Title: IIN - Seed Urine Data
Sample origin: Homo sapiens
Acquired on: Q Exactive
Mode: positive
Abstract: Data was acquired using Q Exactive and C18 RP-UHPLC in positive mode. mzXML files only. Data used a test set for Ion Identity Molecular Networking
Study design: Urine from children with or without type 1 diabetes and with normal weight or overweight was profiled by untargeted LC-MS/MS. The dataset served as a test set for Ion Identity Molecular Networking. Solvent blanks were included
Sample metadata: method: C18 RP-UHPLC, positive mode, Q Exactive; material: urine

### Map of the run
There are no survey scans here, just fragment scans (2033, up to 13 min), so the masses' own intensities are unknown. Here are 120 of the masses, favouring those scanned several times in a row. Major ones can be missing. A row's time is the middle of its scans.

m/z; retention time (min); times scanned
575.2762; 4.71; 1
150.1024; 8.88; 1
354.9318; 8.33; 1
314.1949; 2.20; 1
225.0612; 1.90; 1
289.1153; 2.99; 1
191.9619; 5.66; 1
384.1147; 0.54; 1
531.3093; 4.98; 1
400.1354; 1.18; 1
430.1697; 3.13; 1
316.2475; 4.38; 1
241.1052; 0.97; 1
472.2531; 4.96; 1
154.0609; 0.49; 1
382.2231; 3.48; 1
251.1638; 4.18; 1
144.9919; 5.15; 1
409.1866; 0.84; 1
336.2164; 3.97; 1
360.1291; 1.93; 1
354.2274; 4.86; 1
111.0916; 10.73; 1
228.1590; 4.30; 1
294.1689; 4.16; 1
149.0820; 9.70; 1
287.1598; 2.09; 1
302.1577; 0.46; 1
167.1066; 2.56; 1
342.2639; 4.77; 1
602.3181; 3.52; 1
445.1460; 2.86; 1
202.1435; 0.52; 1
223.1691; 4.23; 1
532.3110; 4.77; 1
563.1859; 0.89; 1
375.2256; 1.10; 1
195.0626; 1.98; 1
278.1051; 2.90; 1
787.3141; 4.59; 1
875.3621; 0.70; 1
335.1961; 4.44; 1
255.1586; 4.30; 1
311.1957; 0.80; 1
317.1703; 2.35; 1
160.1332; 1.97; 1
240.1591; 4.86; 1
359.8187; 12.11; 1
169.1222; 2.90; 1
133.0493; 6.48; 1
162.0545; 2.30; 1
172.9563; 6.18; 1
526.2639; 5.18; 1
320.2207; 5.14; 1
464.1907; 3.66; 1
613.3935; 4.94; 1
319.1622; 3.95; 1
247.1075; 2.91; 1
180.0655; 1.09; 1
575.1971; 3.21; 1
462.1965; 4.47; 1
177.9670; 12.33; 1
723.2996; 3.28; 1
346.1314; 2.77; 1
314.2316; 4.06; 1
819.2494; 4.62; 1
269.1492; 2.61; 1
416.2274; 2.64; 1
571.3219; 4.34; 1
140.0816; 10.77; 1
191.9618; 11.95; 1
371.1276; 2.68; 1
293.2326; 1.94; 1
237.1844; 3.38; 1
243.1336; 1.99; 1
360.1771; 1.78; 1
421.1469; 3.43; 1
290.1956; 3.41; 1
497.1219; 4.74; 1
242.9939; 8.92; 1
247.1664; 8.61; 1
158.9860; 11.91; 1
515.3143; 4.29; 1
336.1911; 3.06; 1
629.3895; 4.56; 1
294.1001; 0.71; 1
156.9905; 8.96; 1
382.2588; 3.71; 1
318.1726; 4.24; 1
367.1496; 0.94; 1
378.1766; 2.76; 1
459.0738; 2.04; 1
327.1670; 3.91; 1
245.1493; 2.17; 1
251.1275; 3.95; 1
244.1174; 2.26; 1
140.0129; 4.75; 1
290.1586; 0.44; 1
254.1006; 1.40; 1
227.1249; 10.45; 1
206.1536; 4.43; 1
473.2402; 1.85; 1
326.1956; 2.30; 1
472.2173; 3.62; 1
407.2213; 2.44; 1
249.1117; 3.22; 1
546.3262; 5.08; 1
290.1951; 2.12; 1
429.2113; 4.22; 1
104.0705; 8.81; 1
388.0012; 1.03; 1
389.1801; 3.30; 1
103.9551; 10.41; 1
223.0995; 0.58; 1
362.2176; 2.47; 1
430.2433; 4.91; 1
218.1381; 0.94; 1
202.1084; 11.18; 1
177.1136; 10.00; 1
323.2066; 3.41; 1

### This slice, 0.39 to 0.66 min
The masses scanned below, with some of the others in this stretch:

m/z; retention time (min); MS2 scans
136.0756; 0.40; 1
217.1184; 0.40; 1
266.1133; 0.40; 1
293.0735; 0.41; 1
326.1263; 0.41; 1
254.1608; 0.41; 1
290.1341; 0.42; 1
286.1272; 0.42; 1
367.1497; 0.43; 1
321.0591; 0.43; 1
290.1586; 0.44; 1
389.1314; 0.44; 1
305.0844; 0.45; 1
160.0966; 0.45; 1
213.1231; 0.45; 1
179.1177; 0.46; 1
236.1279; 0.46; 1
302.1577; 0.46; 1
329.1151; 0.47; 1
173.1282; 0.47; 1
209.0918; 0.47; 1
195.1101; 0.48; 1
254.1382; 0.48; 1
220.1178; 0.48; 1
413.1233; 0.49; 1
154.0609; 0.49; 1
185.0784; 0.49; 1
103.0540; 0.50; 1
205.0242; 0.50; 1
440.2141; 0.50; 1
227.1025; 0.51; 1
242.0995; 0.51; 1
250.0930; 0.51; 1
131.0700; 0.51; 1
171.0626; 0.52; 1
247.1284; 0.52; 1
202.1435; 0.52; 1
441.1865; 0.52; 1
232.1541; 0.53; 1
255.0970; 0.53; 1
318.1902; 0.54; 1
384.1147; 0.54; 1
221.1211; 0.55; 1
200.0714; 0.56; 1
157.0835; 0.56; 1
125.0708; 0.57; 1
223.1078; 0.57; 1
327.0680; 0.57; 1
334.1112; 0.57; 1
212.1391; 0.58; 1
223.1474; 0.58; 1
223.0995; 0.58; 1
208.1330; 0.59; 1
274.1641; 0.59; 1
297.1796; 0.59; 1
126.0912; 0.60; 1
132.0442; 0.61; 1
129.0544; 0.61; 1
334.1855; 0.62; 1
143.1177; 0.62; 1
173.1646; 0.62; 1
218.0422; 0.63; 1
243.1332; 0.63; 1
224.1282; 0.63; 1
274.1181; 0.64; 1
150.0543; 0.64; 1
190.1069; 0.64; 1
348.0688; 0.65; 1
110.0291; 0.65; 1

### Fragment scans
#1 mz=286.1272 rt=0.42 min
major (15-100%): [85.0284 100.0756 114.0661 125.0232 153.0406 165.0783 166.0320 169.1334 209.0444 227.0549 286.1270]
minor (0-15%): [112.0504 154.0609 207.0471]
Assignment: Ion C13H20NO6+, likely [M+H]+ of C13H19NO6; structure open. This scan alone may not settle the call. (p = 0.79).
Peaks:
85.0284 C4H5O2+
100.0756 C5H10NO+
125.0232 C6H5O3+
165.0783 C9H11NO2+•
209.0444 C10H9O5+
227.0549 C10H11O6+ loss of C3H9N
286.1270 C13H20NO6+ precursor
Candidates for C13H19NO6 [M+H]+, with the chance of each:
5-hydroxymethyl-2-furoylcarnitine, C[N+](C)(C)CC(CC(=O)[O-])OC(=O)c1ccc(CO)o1, p=41%
C=C(C(=C)C(=O)OC(CC(=O)[O-])C[N+](C)(C)C)C(=O)O, p=5%
not listed, p=54%

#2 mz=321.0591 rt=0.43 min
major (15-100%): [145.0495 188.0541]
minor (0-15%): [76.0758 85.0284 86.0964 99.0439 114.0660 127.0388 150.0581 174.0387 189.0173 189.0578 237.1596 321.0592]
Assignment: Tentative formulas, best first: C9H14N4O7P+, score 0.19. Neutral losses: C5H8O4 to 189.0173. Small ions: 145.0495 C6H9O4+, 114.0660 C4H8N3O+, 99.0439 C5H7O2+, 85.0284 C4H5O2+, 76.0758 C3H10NO+.

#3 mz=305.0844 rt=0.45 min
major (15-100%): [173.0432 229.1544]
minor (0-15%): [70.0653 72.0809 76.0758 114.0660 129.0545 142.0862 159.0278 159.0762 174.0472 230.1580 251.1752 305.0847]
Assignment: Neutral losses: C5H8O4 to 173.0432. Small ions: 129.0545 C6H9O3+.

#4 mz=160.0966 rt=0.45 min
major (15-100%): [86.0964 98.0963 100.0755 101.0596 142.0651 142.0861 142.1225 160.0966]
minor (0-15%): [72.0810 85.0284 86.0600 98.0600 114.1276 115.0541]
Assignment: Ion C7H14NO3+, likely [M+H]+ of C7H13NO3; structure open. (p = 0.79).
Peaks:
72.0810 C4H10N+ loss of C3H4O3
85.0284 C4H5O2+ loss of C3H9NO
86.0600 C4H8NO+ loss of C3H6O2
86.0964 C5H12N+ loss of C2H2O3
98.0600 C5H8NO+ loss of C2H6O2
98.0963 C6H12N+ loss of CH2O3
100.0755 C5H10NO+ loss of C2H4O2
101.0596 C5H9O2+ loss of C2H5NO
142.0861 C7H12NO2+ loss of H2O
160.0966 C7H14NO3+ precursor

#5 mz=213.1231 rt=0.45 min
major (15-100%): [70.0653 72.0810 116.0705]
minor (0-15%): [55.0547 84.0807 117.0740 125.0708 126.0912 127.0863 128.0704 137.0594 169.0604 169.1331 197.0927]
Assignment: Tentatively Pro-Pro, O=C(O)C1CCCN1C(=O)C1CCCN1 or a related isomer (C10H16N2O3, [M+H]+). (p = 0.69). Class: Carboxylic acids and derivatives. This scan alone may not settle the call.
Peaks:
70.0653 C4H8N+
72.0810 C4H10N+
84.0807 C5H10N+
116.0705 C5H10NO2+ loss of C5H7NO
126.0912 C7H12NO+ loss of C3H5NO2
169.0604 C7H9N2O3+ loss of C3H8

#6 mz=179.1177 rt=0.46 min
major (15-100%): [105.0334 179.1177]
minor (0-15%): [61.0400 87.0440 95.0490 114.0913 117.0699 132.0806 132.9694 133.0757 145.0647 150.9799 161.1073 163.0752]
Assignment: The ion is C10H15N2O+. (p = 1.00). Class: Benzene and substituted derivatives.
Peaks:
105.0334 C7H5O+ loss of C3H10N2
114.0913 C6H12NO+ loss of C4H3N
133.0757 C8H9N2+ loss of C2H6O
161.1073 C10H13N2+ loss of H2O
179.1177 C10H15N2O+ precursor

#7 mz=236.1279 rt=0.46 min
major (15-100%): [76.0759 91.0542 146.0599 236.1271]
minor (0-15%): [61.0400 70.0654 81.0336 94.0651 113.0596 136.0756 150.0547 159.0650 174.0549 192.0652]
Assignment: The ion is C13H18NO3+. (p = 0.92).
Peaks:
70.0654 C4H8N+
76.0759 C3H10NO+
81.0336 C5H5O+
91.0542 C7H7+
94.0651 C6H8N+
113.0596 C6H9O2+
136.0756 C8H10NO+
146.0599 C9H8NO+ loss of C4H10O2
150.0547 C8H8NO2+ loss of C5H10O
174.0549 C10H8NO2+
192.0652 C10H10NO3+ loss of C3H8
236.1271 C13H18NO3+ precursor

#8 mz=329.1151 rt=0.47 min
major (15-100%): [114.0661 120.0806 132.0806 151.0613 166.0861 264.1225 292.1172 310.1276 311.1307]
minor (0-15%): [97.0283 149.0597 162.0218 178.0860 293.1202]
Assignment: Small ions: 151.0613 C6H7N4O+, 132.0806 C9H10N+, 120.0806 C8H10N+, 114.0661 C4H8N3O+, 97.0283 C5H5O2+.

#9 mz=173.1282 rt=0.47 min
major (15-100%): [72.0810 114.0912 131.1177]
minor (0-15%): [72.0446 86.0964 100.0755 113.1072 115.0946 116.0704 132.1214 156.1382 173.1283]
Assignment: C8H16N2O2, seen as [M+H]+. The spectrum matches N-(4-acetamidobutyl)acetamide, CC(=O)NCCCCNC(C)=O (MSI level 2).
Peaks:
72.0446 C3H6NO+
72.0810 C4H10N+
86.0964 C5H12N+ loss of C3H5NO2
113.1072 C6H13N2+ loss of C2H4O2
114.0912 C6H12NO+ from *CCCCNC(C)=O
116.0704 C5H10NO2+ loss of C3H7N
131.1177 C6H15N2O+ loss of C2H2O
173.1283 C8H17N2O2+ precursor

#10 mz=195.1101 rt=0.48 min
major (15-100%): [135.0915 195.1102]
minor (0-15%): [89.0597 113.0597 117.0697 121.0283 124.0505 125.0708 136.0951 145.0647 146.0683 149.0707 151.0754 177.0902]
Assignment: Elutes with scan 9, and together they fit one molecule, C8H16N2O2, as [M+H]+ there and [M+Na]+ here. [M+Na]+ of C8H16N2O2, probably N-(4-acetamidobutyl)acetamide, CC(=O)NCCCCNC(C)=O. (p = 0.73). Class: Carboxylic acids and derivatives. Another ion of the same compound would help confirm this.
Peaks:
135.0915 C8H11N2+
195.1102 C8H16N2NaO2+ precursor

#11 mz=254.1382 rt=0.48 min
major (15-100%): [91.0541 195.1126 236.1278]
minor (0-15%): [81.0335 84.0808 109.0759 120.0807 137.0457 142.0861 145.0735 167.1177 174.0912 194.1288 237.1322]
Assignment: Ion C13H20NO4+, likely [M+H]+ of C13H19NO4; structure open. (p = 0.81).
Peaks:
81.0335 C5H5O+
84.0808 C5H10N+
91.0541 C7H7+
120.0807 C8H10N+
142.0861 C7H12NO2+
174.0912 C11H12NO+
236.1278 C13H18NO3+ loss of H2O
Candidates for C13H19NO4 [M+H]+, with the chance of each:
1-benzyl-2-(hydroxymethyl)piperidine-3,4,5-triol, OCC1C(O)C(O)C(O)CN1Cc1ccccc1, p=10%
1-benzyl-2-[(1R)-1,2-dihydroxyethyl]pyrrolidine-3,4-diol, OCC(O)C1C(O)C(O)CN1Cc1ccccc1, p=4%
1-benzylazepane-3,4,5,6-tetrol, OC1CN(Cc2ccccc2)CC(O)C(O)C1O, p=3%
not listed, p=83%

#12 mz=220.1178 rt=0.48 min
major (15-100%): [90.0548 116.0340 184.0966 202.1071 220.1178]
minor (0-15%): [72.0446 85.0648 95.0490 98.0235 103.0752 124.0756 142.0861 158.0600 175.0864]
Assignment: Putatively pantothenic acid (C9H17NO5, [M+H]+): CC(C)(CO)C(O)C(=O)NCCC(=O)O.
Peaks:
72.0446 C3H6NO+
85.0648 C5H9O+
90.0548 C3H8NO2+
95.0490 C6H7O+
98.0235 C4H4NO2+
103.0752 C5H11O2+ from *C(O)C(C)(C)CO
116.0340 C4H6NO3+ from *C(=O)NCCC(=O)O
124.0756 C7H10NO+
142.0861 C7H12NO2+ loss of C2H6O3
184.0966 C9H14NO3+ loss of 2 H2O
202.1071 C9H16NO4+ loss of H2O
220.1178 C9H18NO5+ precursor

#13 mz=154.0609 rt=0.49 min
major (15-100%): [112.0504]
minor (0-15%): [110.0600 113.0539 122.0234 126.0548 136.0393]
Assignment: Ion C6H8N3O2+, likely [M+H]+ of C6H7N3O2; structure open. (p = 0.96).
Peaks:
112.0504 C4H6N3O+ loss of C2H2O
Candidates for C6H7N3O2 [M+H]+, with the chance of each:
N-(2-oxo-1H-pyrimidin-6-yl)acetamide, CC(=O)Nc1ccnc(=O)[nH]1, p=48%
not listed, p=52%

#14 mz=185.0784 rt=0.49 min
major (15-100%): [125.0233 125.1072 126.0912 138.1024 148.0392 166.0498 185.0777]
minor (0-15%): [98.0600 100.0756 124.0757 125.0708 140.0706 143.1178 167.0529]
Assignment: Best ion formula, uncertain: C7H14NaO4+. Another ion of the same compound would help confirm this. Much of the strong signal is not assigned to this ion.

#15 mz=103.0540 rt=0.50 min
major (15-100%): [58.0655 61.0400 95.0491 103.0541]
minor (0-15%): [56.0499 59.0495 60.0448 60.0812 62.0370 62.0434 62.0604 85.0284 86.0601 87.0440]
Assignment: Best ion formula, uncertain: C8H7+. Another ion of the same compound would help confirm this. Much of the strong signal is not assigned to this ion.

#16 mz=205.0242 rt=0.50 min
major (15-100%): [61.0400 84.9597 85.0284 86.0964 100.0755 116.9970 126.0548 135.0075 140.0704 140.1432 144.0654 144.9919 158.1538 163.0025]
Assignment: Reads as calcium adduct ion (CaC3H9N4O4+). (p = 0.59)

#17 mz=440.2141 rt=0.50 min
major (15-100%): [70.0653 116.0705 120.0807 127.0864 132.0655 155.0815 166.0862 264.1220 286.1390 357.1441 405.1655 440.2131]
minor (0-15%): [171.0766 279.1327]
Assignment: Tentatively NCC(=O)N1CCCC1C(=O)N1CC(O)CC1C(=O)NCC(=O)N1CCCC1C(=O)O or a related isomer (C19H29N5O7, [M+H]+). (p = 0.52).
Peaks:
70.0653 C4H8N+
116.0705 C5H10NO2+
120.0807 C8H10N+
127.0864 C6H11N2O+
132.0655 C5H10NO3+
155.0815 C7H11N2O2+
166.0862 C9H12NO2+
171.0766 C7H11N2O3+
264.1220 C14H18NO4+
286.1390 C12H20N3O5+
440.2131 C19H30N5O7+ precursor
Candidates for C19H29N5O7 [M+H]+, with the chance of each:
NCC(=O)N1CCCC1C(=O)N1CC(O)CC1C(=O)NCC(=O)N1CCCC1C(=O)O, p=35%
not listed, p=65%

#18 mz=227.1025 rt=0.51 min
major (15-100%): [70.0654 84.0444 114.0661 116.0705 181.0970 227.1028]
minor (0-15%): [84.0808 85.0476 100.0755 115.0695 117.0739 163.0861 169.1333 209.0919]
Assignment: Tentatively PyroGlu-Pro, O=C1CCC(C(=O)N2CCCC2C(=O)O)N1 or a related isomer (C10H14N2O4, [M+H]+). (p = 0.55). Class: Carboxylic acids and derivatives.
Peaks:
70.0654 C4H8N+
84.0444 C4H6NO+
116.0705 C5H10NO2+
181.0970 C9H13N2O2+ loss of CH2O2
209.0919 C10H13N2O3+ loss of H2O
227.1028 C10H15N2O4+ precursor

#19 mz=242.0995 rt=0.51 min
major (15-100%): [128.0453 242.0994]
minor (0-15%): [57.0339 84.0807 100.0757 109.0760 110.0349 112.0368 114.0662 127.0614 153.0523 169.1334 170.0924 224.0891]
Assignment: Comes out with scan 12, and together they fit one molecule, C9H17NO5, as [M+H]+ there and [M+Na]+ here. [M+Na]+ of C9H17NO5; probably pantothenic acid, CC(C)(CO)C(O)C(=O)NCCC(=O)O or a near isomer. (p = 0.73).
Peaks:
57.0339 C3H5O+
84.0807 C5H10N+
100.0757 C5H10NO+
112.0368 C3H7NNaO2+
153.0523 C6H10NaO3+ loss of C3H7NO2
224.0891 C9H15NNaO4+ loss of H2O
242.0994 C9H17NNaO5+ precursor
Candidates for C9H17NO5 [M+Na]+, with the chance of each:
pantothenic acid, CC(C)(CO)C(O)C(=O)NCCC(=O)O, p=41%
not listed, p=59%

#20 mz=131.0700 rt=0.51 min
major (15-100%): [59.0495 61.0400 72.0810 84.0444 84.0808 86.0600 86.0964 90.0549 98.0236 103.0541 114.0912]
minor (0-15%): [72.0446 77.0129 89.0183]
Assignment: Small ions: 90.0549 C3H8NO2+, 86.0600 C4H8NO+, 84.0444 C4H6NO+, 72.0446 C3H6NO+, 59.0495 C3H7O+.

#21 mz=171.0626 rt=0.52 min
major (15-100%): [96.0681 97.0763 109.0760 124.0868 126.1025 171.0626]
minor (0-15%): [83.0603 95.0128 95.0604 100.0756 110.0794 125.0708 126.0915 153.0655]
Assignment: Best ion formula, uncertain: C6H12NaO4+. Much of the strong signal is not assigned to this ion.

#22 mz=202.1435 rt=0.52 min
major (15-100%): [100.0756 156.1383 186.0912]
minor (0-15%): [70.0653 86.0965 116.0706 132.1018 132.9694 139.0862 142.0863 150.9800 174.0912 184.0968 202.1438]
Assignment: Ion C10H20NO3+, likely [M+H]+ of C10H19NO3; structure open. (p = 0.80). Class: Carboxylic acids and derivatives.
Peaks:
70.0653 C4H8N+
86.0965 C5H12N+
100.0756 C5H10NO+
116.0706 C5H10NO2+ loss of C5H10O
132.1018 C6H14NO2+ loss of C4H6O
142.0863 C7H12NO2+ loss of C3H8O
156.1383 C9H18NO+ loss of CH2O2
202.1438 C10H20NO3+ precursor

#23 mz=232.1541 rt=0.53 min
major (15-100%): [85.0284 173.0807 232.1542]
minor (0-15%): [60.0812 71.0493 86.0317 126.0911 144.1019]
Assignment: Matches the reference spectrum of CAR 4:0: C11H22NO4, ion [M]+. Class: acylcarnitine.
Peaks:
60.0812 C3H10N+
71.0493 C4H7O+
85.0284 C4H5O2+
144.1019 C7H14NO2+ loss of C4H8O2
173.0807 C8H13O4+ loss of C3H9N
232.1542 C11H22NO4+ precursor

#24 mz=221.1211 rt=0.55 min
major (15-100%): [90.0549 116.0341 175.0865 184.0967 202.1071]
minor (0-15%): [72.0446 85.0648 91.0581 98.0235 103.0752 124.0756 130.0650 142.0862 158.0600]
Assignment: [M+H]+ of C9H17NO5, probably pantothenic acid, CC(C)(CO)C(O)C(=O)NCCC(=O)O. The selected precursor is its M+1 isotope peak. (p = 0.88)

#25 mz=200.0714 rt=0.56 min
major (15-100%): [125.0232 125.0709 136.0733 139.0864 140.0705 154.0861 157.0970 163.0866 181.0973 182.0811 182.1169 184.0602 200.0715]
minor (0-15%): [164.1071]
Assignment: The ion is C7H15NNaO2S+. Another ion of the same compound would help confirm this.

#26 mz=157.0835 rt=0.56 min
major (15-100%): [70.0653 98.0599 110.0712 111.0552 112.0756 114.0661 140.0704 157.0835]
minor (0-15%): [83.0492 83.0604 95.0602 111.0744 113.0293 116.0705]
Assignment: Small ions: 116.0705 C5H10NO2+, 114.0661 C4H8N3O+, 112.0756 C6H10NO+, 111.0552 C5H7N2O+, 110.0712 C5H8N3+, 98.0599 C5H8NO+, 95.0602 C5H7N2+, 83.0604 C4H7N2+, 83.0492 C5H7O+.

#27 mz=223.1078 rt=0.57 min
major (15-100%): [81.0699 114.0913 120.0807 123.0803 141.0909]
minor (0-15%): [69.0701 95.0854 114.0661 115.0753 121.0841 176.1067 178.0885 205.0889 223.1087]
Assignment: Ion C11H15N2O3+, likely [M+H]+ of C11H14N2O3; structure open. (p = 0.92). Class: Carboxylic acids and derivatives.
Peaks:
81.0699 C6H9+
95.0854 C7H11+
114.0913 C6H12NO+
120.0807 C8H10N+
123.0803 C8H11O+
141.0909 C8H13O2+ loss of C3H2N2O
223.1087 C11H15N2O3+ precursor

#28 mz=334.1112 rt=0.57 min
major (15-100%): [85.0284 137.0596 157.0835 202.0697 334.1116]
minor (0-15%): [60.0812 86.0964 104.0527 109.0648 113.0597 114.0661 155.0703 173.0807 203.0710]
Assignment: Ion C12H17N5NaO5+, likely [M+Na]+ of C12H17N5O5; structure open. (p = 0.74).
Peaks:
60.0812 C3H10N+
85.0284 C4H5O2+
86.0964 C5H12N+
109.0648 C7H9O+
113.0597 C6H9O2+
114.0661 C4H8N3O+
137.0596 C8H9O2+
155.0703 C8H11O3+
157.0835 C6H14NaO3+
173.0807 C8H13O4+
202.0697 C7H9N5NaO+
334.1116 C12H17N5NaO5+ precursor
Candidates for C12H17N5O5 [M+Na]+, with the chance of each:
N2,N2-Dimethylguanosine, CN(C)c1nc2c(ncn2C2OC(CO)C(O)C2O)c(=O)[nH]1, p=23%
not listed, p=77%

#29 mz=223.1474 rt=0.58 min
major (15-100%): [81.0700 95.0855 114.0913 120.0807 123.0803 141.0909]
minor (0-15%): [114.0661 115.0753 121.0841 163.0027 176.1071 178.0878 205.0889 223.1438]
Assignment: Small ions: 95.0855 C7H11+, 81.0700 C6H9+.

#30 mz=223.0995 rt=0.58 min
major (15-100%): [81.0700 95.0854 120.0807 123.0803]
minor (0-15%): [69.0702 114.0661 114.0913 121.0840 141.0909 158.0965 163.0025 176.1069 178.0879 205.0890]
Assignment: Small ions: 120.0807 C8H10N+, 95.0854 C7H11+, 81.0700 C6H9+.

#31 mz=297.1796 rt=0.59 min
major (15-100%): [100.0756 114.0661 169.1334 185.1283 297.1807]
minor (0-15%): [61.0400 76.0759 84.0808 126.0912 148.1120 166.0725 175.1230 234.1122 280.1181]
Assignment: Best ion formula, uncertain: C15H25N2O4+. (p = 0.73).
Peaks:
76.0759 C3H10NO+
84.0808 C5H10N+
100.0756 C5H10NO+
126.0912 C7H12NO+
148.1120 C10H14N+
169.1334 C9H17N2O+
175.1230 C11H15N2+
185.1283 C9H17N2O2+
234.1122 C13H16NO3+
297.1807 C15H25N2O4+ precursor

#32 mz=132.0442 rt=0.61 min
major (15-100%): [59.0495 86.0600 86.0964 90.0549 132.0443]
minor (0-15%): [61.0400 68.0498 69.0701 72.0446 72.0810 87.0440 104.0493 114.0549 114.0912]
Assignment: Best ion formula, uncertain: C8H6NO+. The call may need more than this one scan. Much of the strong signal is not assigned to this ion.

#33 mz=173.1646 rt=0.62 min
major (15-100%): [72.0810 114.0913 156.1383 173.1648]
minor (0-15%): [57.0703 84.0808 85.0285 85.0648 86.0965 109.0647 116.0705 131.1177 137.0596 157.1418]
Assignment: Ion C9H21N2O+, likely [M+H]+ of C9H20N2O; structure open. (p = 0.98).
Peaks:
57.0703 C4H9+
72.0810 C4H10N+
84.0808 C5H10N+ loss of C4H11NO
85.0648 C5H9O+ loss of C4H12N2
86.0965 C5H12N+ loss of C4H9NO
114.0913 C6H12NO+ loss of C3H9N
131.1177 C6H15N2O+ loss of C3H6
156.1383 C9H18NO+ loss of NH3
173.1648 C9H21N2O+ precursor

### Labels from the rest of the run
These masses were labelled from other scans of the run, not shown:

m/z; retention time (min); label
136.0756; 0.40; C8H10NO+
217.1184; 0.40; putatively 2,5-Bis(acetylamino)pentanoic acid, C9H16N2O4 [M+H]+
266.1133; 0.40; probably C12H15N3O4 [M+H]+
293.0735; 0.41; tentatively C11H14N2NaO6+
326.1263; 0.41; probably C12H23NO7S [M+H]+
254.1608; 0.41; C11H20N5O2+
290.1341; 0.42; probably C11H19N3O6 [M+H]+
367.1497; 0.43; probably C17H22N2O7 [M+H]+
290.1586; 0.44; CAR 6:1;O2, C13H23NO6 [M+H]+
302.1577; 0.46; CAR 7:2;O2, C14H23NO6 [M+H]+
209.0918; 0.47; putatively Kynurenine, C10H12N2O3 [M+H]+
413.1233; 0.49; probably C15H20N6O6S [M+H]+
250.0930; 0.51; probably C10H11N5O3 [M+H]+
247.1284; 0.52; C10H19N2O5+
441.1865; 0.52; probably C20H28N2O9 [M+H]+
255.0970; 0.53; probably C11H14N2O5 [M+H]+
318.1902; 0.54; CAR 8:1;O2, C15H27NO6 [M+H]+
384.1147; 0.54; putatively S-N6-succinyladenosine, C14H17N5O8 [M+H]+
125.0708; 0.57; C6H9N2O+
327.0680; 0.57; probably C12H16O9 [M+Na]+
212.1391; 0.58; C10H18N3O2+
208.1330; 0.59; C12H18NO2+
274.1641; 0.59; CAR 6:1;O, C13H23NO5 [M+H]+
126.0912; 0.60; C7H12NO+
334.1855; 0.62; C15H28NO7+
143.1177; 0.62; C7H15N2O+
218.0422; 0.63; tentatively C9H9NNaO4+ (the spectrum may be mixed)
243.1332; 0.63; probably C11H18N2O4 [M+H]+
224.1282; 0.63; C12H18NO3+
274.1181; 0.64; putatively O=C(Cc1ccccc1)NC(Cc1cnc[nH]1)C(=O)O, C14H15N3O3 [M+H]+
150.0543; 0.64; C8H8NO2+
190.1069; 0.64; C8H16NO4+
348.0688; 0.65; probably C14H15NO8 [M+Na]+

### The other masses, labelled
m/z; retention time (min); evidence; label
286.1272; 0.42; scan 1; probably C13H19NO6 [M+H]+
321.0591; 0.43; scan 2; unknown
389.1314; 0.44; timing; probably [M+Na]+ of the molecule that gives 367.1497 (C17H22N2O7)
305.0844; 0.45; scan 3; unknown
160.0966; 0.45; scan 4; probably C7H13NO3 [M+H]+
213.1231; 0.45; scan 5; tentatively Pro-Pro or an isomer, C10H16N2O3 [M+H]+
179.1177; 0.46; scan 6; C10H15N2O+
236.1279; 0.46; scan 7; C13H18NO3+
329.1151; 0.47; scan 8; unknown
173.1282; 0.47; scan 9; putatively N-(4-acetamidobutyl)acetamide, C8H16N2O2 [M+H]+
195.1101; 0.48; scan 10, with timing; probably [M+Na]+ of the molecule that gives 173.1282 (putatively N-(4-acetamidobutyl)acetamide)
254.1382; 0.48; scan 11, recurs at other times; probably C13H19NO4 [M+H]+ (perhaps background, or a peak's tail)
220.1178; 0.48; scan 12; putatively pantothenic acid, C9H17NO5 [M+H]+
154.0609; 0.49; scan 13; probably C6H7N3O2 [M+H]+
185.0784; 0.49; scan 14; tentatively C7H14NaO4+ (the spectrum may be mixed)
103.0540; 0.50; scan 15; tentatively C8H7+ (the spectrum may be mixed)
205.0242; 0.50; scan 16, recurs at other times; probably a calcium adduct ion (perhaps background, or a peak's tail)
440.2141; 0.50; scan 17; tentatively NCC(=O)N1CCCC1C(=O)N1CC(O)CC1C(=O)NCC(=O)N1CCCC1C(=O)O or an isomer, C19H29N5O7 [M+H]+
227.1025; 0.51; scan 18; tentatively PyroGlu-Pro or an isomer, C10H14N2O4 [M+H]+
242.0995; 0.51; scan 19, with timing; probably [M+Na]+ of the molecule that gives 220.1178 (putatively pantothenic acid)
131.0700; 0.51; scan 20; unknown
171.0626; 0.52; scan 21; tentatively C6H12NaO4+ (the spectrum may be mixed)
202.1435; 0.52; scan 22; probably C10H19NO3 [M+H]+
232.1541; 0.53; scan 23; putatively CAR 4:0, C11H22NO4 [M]+
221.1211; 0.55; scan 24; perhaps an isotope peak of C9H18NO5+
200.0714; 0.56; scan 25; probably C7H15NNaO2S+
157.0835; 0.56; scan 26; unknown
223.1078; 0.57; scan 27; probably C11H14N2O3 [M+H]+
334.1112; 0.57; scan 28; probably C12H17N5O5 [M+Na]+
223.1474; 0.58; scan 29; unknown
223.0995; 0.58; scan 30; unknown
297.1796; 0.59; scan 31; tentatively C15H25N2O4+
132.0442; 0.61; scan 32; tentatively C8H6NO+ (the spectrum may be mixed)
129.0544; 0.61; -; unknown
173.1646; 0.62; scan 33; probably C9H20N2O [M+H]+
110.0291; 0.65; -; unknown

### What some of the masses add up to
- At 0.43 min, 2 masses probably come from one molecule, C17H22N2O7: 367.1497 [M+H]+ and 389.1314 [M+Na]+.
- At 0.47 min, 2 masses probably come from one molecule, putatively N-(4-acetamidobutyl)acetamide (C8H16N2O2): 173.1282 [M+H]+ and 195.1101 [M+Na]+.
- At 0.48 min, 2 masses probably come from one molecule, putatively pantothenic acid (C9H17NO5): 220.1178 [M+H]+ and 242.0995 [M+Na]+.